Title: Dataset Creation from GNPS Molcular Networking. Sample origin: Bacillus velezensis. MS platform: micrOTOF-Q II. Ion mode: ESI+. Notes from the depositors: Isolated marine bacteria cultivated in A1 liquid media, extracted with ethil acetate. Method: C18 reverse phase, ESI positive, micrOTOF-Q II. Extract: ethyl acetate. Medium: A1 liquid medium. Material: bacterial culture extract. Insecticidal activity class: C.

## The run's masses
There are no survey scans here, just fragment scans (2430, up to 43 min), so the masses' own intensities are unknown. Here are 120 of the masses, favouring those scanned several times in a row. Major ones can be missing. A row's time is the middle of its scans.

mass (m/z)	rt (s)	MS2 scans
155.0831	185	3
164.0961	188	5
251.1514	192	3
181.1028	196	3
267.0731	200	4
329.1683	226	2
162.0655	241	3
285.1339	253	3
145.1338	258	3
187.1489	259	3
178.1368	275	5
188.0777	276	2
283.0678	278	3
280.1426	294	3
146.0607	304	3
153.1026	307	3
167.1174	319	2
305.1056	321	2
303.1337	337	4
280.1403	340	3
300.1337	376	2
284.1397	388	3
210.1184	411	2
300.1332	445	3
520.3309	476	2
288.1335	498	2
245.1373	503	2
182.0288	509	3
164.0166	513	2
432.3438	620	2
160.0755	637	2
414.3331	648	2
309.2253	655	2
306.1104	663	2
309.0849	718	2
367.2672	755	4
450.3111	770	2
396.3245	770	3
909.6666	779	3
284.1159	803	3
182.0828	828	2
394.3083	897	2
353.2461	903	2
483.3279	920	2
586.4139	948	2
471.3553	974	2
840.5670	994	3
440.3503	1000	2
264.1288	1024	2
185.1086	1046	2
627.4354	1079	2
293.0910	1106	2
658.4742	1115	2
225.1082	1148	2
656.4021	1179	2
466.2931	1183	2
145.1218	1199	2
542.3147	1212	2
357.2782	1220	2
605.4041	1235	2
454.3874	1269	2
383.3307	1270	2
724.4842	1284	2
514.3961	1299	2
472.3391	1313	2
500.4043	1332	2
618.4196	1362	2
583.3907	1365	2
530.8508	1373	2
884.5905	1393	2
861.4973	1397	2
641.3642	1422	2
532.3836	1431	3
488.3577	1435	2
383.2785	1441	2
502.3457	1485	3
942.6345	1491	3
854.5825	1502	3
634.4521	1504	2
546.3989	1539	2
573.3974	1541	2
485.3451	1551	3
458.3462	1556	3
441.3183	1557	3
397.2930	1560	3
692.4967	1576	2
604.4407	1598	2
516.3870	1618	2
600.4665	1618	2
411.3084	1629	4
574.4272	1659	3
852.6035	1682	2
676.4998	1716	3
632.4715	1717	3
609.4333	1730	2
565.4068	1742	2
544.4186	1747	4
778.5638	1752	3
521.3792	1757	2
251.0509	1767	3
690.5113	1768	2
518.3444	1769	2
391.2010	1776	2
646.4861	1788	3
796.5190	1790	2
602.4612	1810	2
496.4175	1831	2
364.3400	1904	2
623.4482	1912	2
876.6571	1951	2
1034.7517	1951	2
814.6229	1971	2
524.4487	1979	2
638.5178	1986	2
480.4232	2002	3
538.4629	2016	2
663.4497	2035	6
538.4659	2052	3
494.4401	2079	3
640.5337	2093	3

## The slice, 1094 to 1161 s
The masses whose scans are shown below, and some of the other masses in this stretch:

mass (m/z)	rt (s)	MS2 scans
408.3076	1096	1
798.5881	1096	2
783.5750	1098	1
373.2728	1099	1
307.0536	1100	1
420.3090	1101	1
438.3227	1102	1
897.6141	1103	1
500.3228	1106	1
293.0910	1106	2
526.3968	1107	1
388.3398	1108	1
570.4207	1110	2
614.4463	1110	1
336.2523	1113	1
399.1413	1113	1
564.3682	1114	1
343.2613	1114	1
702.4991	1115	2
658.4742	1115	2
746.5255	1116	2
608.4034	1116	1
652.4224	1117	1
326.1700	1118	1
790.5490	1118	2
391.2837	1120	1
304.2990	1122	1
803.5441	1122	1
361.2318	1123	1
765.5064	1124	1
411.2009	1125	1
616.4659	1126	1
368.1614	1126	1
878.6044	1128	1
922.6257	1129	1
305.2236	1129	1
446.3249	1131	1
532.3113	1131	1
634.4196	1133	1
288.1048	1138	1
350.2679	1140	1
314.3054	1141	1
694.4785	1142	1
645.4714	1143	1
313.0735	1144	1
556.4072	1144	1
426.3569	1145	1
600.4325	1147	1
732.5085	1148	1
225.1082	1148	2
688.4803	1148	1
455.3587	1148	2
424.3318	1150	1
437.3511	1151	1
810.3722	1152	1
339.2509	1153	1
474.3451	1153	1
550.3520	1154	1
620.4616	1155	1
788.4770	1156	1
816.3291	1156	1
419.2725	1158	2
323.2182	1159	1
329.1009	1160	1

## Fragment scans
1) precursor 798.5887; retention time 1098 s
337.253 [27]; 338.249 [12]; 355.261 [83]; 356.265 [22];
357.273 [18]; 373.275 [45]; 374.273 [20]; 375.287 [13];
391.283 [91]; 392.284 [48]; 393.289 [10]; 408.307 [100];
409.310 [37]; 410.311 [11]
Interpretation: [2M+NH4]+ of C24H38O4; best candidate, uncertain: 3a,7k-chenodeoxy-cholic-acid, CC(CCC(=O)O)C1CCC2C3C(=O)CC4CC(O)CCC4(C)C3CCC12C. Class: Steroids and steroid derivatives. Another ion of the same compound would help confirm this.
Peaks: 355.261 = C24H35O2+; 357.273 = C24H37O2+; 375.287 = C24H39O3+; 391.283 = C24H39O4+; 408.307 = C24H42NO4+

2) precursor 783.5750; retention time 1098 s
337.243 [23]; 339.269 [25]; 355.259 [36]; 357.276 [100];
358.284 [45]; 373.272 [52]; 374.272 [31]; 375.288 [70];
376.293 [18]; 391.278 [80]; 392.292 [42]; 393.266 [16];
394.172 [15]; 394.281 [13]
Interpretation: Ion formula probably C48H79O8+.
Chance of each structure for C48H78O8 [M+H]+: CC(CCC(=O)O)C1CCC2C3CC(OOC4CC5C6CCC(C(C)CCC(=O)O)C6(C)CCC5C5(C)CCC(O)CC45)C4CC(O)CCC4(C)C3CCC12C 19%; CC(CCC(=O)OC1CCC2(C)C(C1)CC(O)C1C2CC(O)C2(C)C(C(C)CCC(=O)O)CCC12)C1CCC2C3CCC4CC(O)CCC4(C)C3CC(O)C12C 13%; CC(CCC(=O)OC1CCC2(C)C(C1)CC(O)C1C2CC(O)C2(C)C(C(C)CCC(=O)O)CCC12)C1CCC2C3C(O)CC4CC(O)CCC4(C)C3CCC12C 5%; CC(CCC(=O)O)C1CCC2C3C(O)CC4CC(OC(=O)CCC(C)C5CCC6C7C(O)CC8CC(O)CCC8(C)C7CC(O)C56C)CCC4(C)C3CCC12C 5%; something else 58%
Peaks: 339.269 = C24H35O+; 355.259 = C24H35O2+; 357.276 = C24H37O2+; 373.272 = C24H37O3+; 375.288 = C24H39O3+

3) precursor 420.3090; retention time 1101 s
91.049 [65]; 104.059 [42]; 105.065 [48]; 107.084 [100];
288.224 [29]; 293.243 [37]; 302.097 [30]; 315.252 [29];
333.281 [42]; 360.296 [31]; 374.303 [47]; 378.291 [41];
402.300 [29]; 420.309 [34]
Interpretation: Neutral losses: CH2O2 to 374.303. Candidate ion formulas, none certain: C20H42N3O6+ 0.14.

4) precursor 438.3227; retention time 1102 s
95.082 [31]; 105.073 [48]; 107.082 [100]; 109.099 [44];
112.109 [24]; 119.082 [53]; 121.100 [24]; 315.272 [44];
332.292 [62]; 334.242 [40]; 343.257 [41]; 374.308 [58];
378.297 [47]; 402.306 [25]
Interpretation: Neutral losses: C2H4O2 to 378.297, CH2O2 + H2O to 374.308.

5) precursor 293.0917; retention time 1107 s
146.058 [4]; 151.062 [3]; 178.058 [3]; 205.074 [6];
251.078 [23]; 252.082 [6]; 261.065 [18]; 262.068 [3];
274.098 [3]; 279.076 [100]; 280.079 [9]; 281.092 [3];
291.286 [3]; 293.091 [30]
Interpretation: Likely formula C17H12N2O3 ([M+H]+, ion C17H13N2O3+).
Chance of each structure for C17H12N2O3 [M+H]+: methyl 1-(furan-3-yl)-9H-pyrido[3,4-b]indole-3-carboxylate, COC(=O)c1cc2c([nH]c3ccccc32)c(-c2ccoc2)n1 43%; methyl 1-(furan-2-yl)-9H-pyrido[3,4-b]indole-3-carboxylate, COC(=O)c1cc2c([nH]c3ccccc32)c(-c2ccco2)n1 18%; COC(=O)c1ccnc2cc(-c3cc4ccccc4o3)[nH]c12 7%; something else 32%
Peaks: 205.074 = C14H9N2+; 251.078 = C15H11N2O2+; 261.065 = C16H9N2O2+; 279.076 = C16H11N2O3+; 293.091 = C17H13N2O3+ (precursor)

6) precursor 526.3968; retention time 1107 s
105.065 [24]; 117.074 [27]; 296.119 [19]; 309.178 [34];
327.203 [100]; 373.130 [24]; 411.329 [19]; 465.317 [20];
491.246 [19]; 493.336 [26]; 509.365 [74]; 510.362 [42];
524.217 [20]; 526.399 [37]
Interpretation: Neutral losses: NH3 to 509.365.

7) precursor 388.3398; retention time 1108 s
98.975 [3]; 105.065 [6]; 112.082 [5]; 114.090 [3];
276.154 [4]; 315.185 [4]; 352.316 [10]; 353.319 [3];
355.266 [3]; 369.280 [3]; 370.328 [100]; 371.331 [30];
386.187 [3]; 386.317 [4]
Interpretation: Neutral losses: H2O to 370.328, 2 H2O to 352.316.

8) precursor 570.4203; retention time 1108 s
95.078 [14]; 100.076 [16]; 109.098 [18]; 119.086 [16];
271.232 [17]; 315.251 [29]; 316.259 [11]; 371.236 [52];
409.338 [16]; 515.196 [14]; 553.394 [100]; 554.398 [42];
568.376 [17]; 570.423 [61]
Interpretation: Neutral losses: NH3 to 553.394.

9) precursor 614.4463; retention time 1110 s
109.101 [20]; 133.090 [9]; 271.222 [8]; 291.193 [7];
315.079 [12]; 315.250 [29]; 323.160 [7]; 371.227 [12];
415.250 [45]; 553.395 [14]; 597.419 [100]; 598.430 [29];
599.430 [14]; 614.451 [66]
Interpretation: Neutral losses: NH3 to 597.419. Candidate ion formulas, none certain: C36H60N3O5+ 0.16.

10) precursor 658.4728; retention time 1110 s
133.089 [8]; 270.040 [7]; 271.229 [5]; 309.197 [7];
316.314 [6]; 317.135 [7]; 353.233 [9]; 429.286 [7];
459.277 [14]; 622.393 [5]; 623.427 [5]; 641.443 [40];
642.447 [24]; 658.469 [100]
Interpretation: Neutral losses: NH3 to 641.443, H2O + NH3 to 623.427. Candidate ion formulas, none certain: C38H64N3O6+ 0.12.

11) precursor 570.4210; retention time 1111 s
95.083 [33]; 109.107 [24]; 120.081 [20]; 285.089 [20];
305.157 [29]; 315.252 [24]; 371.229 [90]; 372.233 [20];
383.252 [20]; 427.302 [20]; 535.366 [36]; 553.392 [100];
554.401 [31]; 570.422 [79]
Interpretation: Neutral losses: NH3 to 553.392.

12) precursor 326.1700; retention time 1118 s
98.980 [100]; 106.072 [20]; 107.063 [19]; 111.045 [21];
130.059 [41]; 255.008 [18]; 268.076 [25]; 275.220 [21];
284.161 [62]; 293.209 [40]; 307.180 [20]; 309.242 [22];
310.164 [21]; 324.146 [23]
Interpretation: No confident match or formula.

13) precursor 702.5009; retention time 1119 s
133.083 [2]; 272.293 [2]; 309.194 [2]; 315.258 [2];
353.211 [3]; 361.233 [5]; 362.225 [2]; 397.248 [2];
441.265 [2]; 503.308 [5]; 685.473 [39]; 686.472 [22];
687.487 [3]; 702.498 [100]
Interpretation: Neutral losses: NH3 to 685.473. Candidate ion formulas, none certain: C40H68N3O7+ 0.20.

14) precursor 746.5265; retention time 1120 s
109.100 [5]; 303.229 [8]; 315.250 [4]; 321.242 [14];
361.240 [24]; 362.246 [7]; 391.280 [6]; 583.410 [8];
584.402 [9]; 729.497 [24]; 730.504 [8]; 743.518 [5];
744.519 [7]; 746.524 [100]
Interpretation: Neutral losses: NH3 to 729.497. Candidate ion formulas, none certain: C40H77NO9P+ 0.17.

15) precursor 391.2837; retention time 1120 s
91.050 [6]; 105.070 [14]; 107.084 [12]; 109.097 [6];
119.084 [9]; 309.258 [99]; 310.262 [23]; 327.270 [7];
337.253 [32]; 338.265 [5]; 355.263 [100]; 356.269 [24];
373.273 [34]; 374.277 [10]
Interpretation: Formula C24H38O4, ion [M+H]+. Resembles 12-Ketolithocholic acid (CC(CCC(=O)O)C1CCC2C3CCC4CC(O)CCC4(C)C3CC(=O)C12C) but not peak for peak; possibly an isomer. (Lipids and lipid-like molecules / Steroids and steroid derivatives).
Peaks: 309.258 = C23H33+; 327.270 = C23H35O+; 337.253 = C24H33O+; 355.263 = C24H35O2+; 373.273 = C24H37O3+

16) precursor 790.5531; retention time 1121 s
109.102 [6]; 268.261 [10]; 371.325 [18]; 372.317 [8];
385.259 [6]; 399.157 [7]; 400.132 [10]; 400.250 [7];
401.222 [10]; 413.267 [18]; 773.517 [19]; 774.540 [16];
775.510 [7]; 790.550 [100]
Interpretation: Neutral losses: NH3 to 773.517. By mass alone: 109.102 C8H13+.

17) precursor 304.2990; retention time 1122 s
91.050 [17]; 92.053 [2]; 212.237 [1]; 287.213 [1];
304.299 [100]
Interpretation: Ion formula C21H38N+; adduct and structure open.

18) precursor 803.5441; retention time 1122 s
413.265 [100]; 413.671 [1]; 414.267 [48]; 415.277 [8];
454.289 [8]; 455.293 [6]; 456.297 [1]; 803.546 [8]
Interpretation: Comes out with scan 15, and the two masses fit one molecule, C24H38O4, as [M+H]+ there and [2M+Na]+ here. So this ion is probably C48H76NaO8+.
Peaks: 415.277 = C24H40NaO4+; 803.546 = C48H76NaO8+ (precursor)

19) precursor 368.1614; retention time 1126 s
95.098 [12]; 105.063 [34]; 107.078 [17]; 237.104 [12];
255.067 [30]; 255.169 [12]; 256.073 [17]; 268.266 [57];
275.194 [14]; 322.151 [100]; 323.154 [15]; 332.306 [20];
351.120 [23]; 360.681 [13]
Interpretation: Ion formula probably C20H22N3O4+.

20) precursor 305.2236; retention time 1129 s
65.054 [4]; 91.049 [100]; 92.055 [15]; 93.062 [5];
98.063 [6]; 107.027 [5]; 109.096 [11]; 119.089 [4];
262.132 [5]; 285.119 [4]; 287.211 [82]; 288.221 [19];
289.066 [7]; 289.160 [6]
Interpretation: Neutral losses: H2O to 287.211. Candidate ion formulas, none certain: C18H29N2O2+ 0.89. The first would be C18H28N2O2 as [M+H]+. If C18H29N2O2+: assigned ions: 287.211 C18H27N2O+, 91.049 C2H7N2O2+.

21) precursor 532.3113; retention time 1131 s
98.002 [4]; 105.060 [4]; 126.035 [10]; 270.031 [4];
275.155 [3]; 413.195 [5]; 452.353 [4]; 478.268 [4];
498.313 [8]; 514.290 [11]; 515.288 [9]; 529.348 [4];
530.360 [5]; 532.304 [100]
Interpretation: Neutral losses: SO3 to 452.353.

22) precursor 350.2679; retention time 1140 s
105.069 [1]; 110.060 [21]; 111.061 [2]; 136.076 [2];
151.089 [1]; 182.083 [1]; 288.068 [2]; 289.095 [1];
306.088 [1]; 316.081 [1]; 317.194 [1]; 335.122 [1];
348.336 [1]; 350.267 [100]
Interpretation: Ion formula probably C21H36NO3+.
Peaks: 105.069 = C8H9+; 110.060 = C6H8NO+; 136.076 = C8H10NO+; 350.267 = C21H36NO3+ (precursor)

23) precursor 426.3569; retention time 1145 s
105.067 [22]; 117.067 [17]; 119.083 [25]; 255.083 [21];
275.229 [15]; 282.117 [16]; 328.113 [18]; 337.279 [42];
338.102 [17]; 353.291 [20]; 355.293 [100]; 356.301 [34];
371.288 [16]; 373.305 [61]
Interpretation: Ion formula probably C25H48NO4+. Much of the strong signal is not assigned to this ion.

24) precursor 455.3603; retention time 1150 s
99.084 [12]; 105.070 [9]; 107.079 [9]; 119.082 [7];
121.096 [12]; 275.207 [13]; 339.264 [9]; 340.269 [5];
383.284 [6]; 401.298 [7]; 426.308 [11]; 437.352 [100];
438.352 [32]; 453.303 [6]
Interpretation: By mass alone: 107.079 C3H11N2O2+. Candidate ion formulas, none certain: C27H48N2NaO2+ 0.15.

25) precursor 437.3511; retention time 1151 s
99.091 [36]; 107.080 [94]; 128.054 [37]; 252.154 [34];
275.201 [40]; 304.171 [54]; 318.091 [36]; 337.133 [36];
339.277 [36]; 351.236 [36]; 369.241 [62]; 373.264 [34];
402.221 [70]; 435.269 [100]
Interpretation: By mass alone: 99.091 C5H11N2+.

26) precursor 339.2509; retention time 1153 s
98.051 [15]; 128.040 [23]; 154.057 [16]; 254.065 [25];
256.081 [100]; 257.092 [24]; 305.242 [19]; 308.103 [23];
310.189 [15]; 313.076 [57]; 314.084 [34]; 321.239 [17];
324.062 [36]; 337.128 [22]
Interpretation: Neutral losses: H2O to 321.239.

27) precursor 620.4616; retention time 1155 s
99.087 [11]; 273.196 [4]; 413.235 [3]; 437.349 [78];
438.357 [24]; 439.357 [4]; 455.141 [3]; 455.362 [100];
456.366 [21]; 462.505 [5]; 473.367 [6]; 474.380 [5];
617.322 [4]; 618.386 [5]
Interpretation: Candidate ion formulas, none certain: C33H67NO7P+ 0.13.

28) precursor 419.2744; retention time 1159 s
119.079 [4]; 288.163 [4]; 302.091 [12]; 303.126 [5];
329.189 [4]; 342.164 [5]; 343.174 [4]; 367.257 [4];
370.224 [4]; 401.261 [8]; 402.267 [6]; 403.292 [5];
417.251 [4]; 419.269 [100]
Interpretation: Neutral losses: H2O to 401.261. By mass alone: 119.079 C4H11N2O2+.

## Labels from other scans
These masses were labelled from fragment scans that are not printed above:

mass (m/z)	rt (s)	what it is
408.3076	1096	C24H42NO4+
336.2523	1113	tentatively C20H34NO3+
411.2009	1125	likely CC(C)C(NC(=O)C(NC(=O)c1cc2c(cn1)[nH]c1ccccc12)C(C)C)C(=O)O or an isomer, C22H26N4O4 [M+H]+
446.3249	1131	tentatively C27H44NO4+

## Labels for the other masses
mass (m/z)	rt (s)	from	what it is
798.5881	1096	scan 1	tentatively 3a,7k-chenodeoxy-cholic-acid, C24H38O4 [2M+NH4]+
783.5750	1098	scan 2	tentatively C48H79O8+
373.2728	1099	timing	probably [M+H-H2O]+ of the molecule that gives 798.5881 (tentatively 3a,7k-chenodeoxy-cholic-acid)
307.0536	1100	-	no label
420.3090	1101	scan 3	no label
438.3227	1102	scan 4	no label
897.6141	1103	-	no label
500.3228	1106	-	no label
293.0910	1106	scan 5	probably C17H12N2O3 [M+H]+
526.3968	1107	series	likely an ethoxylated polymer, in a series 44.026 Da apart in neutral mass
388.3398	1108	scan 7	no label
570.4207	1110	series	likely an ethoxylated polymer, in a series 44.026 Da apart in neutral mass
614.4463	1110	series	likely an ethoxylated polymer, in a series 44.026 Da apart in neutral mass
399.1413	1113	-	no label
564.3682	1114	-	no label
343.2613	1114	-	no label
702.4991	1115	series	likely an ethoxylated polymer, in a series 44.026 Da apart in neutral mass
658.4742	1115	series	likely an ethoxylated polymer, in a series 44.026 Da apart in neutral mass
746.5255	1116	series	likely an ethoxylated polymer, in a series 44.026 Da apart in neutral mass
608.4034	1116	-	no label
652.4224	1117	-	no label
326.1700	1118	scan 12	no label
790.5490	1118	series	likely an ethoxylated polymer, in a series 44.026 Da apart in neutral mass
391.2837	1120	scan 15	tentatively 12-Ketolithocholic acid or an isomer, C24H38O4 [M+H]+
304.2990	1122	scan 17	probably C21H38N+
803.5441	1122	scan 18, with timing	probably [2M+Na]+ of the molecule that gives 391.2837 (tentatively 12-Ketolithocholic acid or an isomer)
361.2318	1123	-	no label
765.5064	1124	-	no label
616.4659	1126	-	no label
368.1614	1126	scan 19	tentatively C20H22N3O4+
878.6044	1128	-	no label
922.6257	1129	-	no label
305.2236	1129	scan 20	no label
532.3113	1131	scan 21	no label
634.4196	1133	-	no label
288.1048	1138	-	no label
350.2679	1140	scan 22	tentatively C21H36NO3+
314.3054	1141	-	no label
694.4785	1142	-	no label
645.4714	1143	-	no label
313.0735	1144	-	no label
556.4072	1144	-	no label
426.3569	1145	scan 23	tentatively C25H48NO4+ (the spectrum may be mixed)
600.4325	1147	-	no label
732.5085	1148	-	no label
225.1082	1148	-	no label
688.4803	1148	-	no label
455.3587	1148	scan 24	no label
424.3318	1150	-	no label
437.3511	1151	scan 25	no label
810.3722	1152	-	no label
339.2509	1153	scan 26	no label
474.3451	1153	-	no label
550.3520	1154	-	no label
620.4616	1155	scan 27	no label
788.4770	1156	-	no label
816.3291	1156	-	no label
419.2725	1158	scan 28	no label
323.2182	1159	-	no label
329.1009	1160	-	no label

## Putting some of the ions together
- At 1096 s, 2 masses probably come from one molecule, tentatively 3a,7k-chenodeoxy-cholic-acid (C24H38O4): 798.5881 [2M+NH4]+ and 373.2728 [M+H-H2O]+.
- At 1120 s, 2 masses probably come from one molecule, tentatively 12-Ketolithocholic acid or an isomer (C24H38O4): 391.2837 [M+H]+ and 803.5441 [2M+Na]+.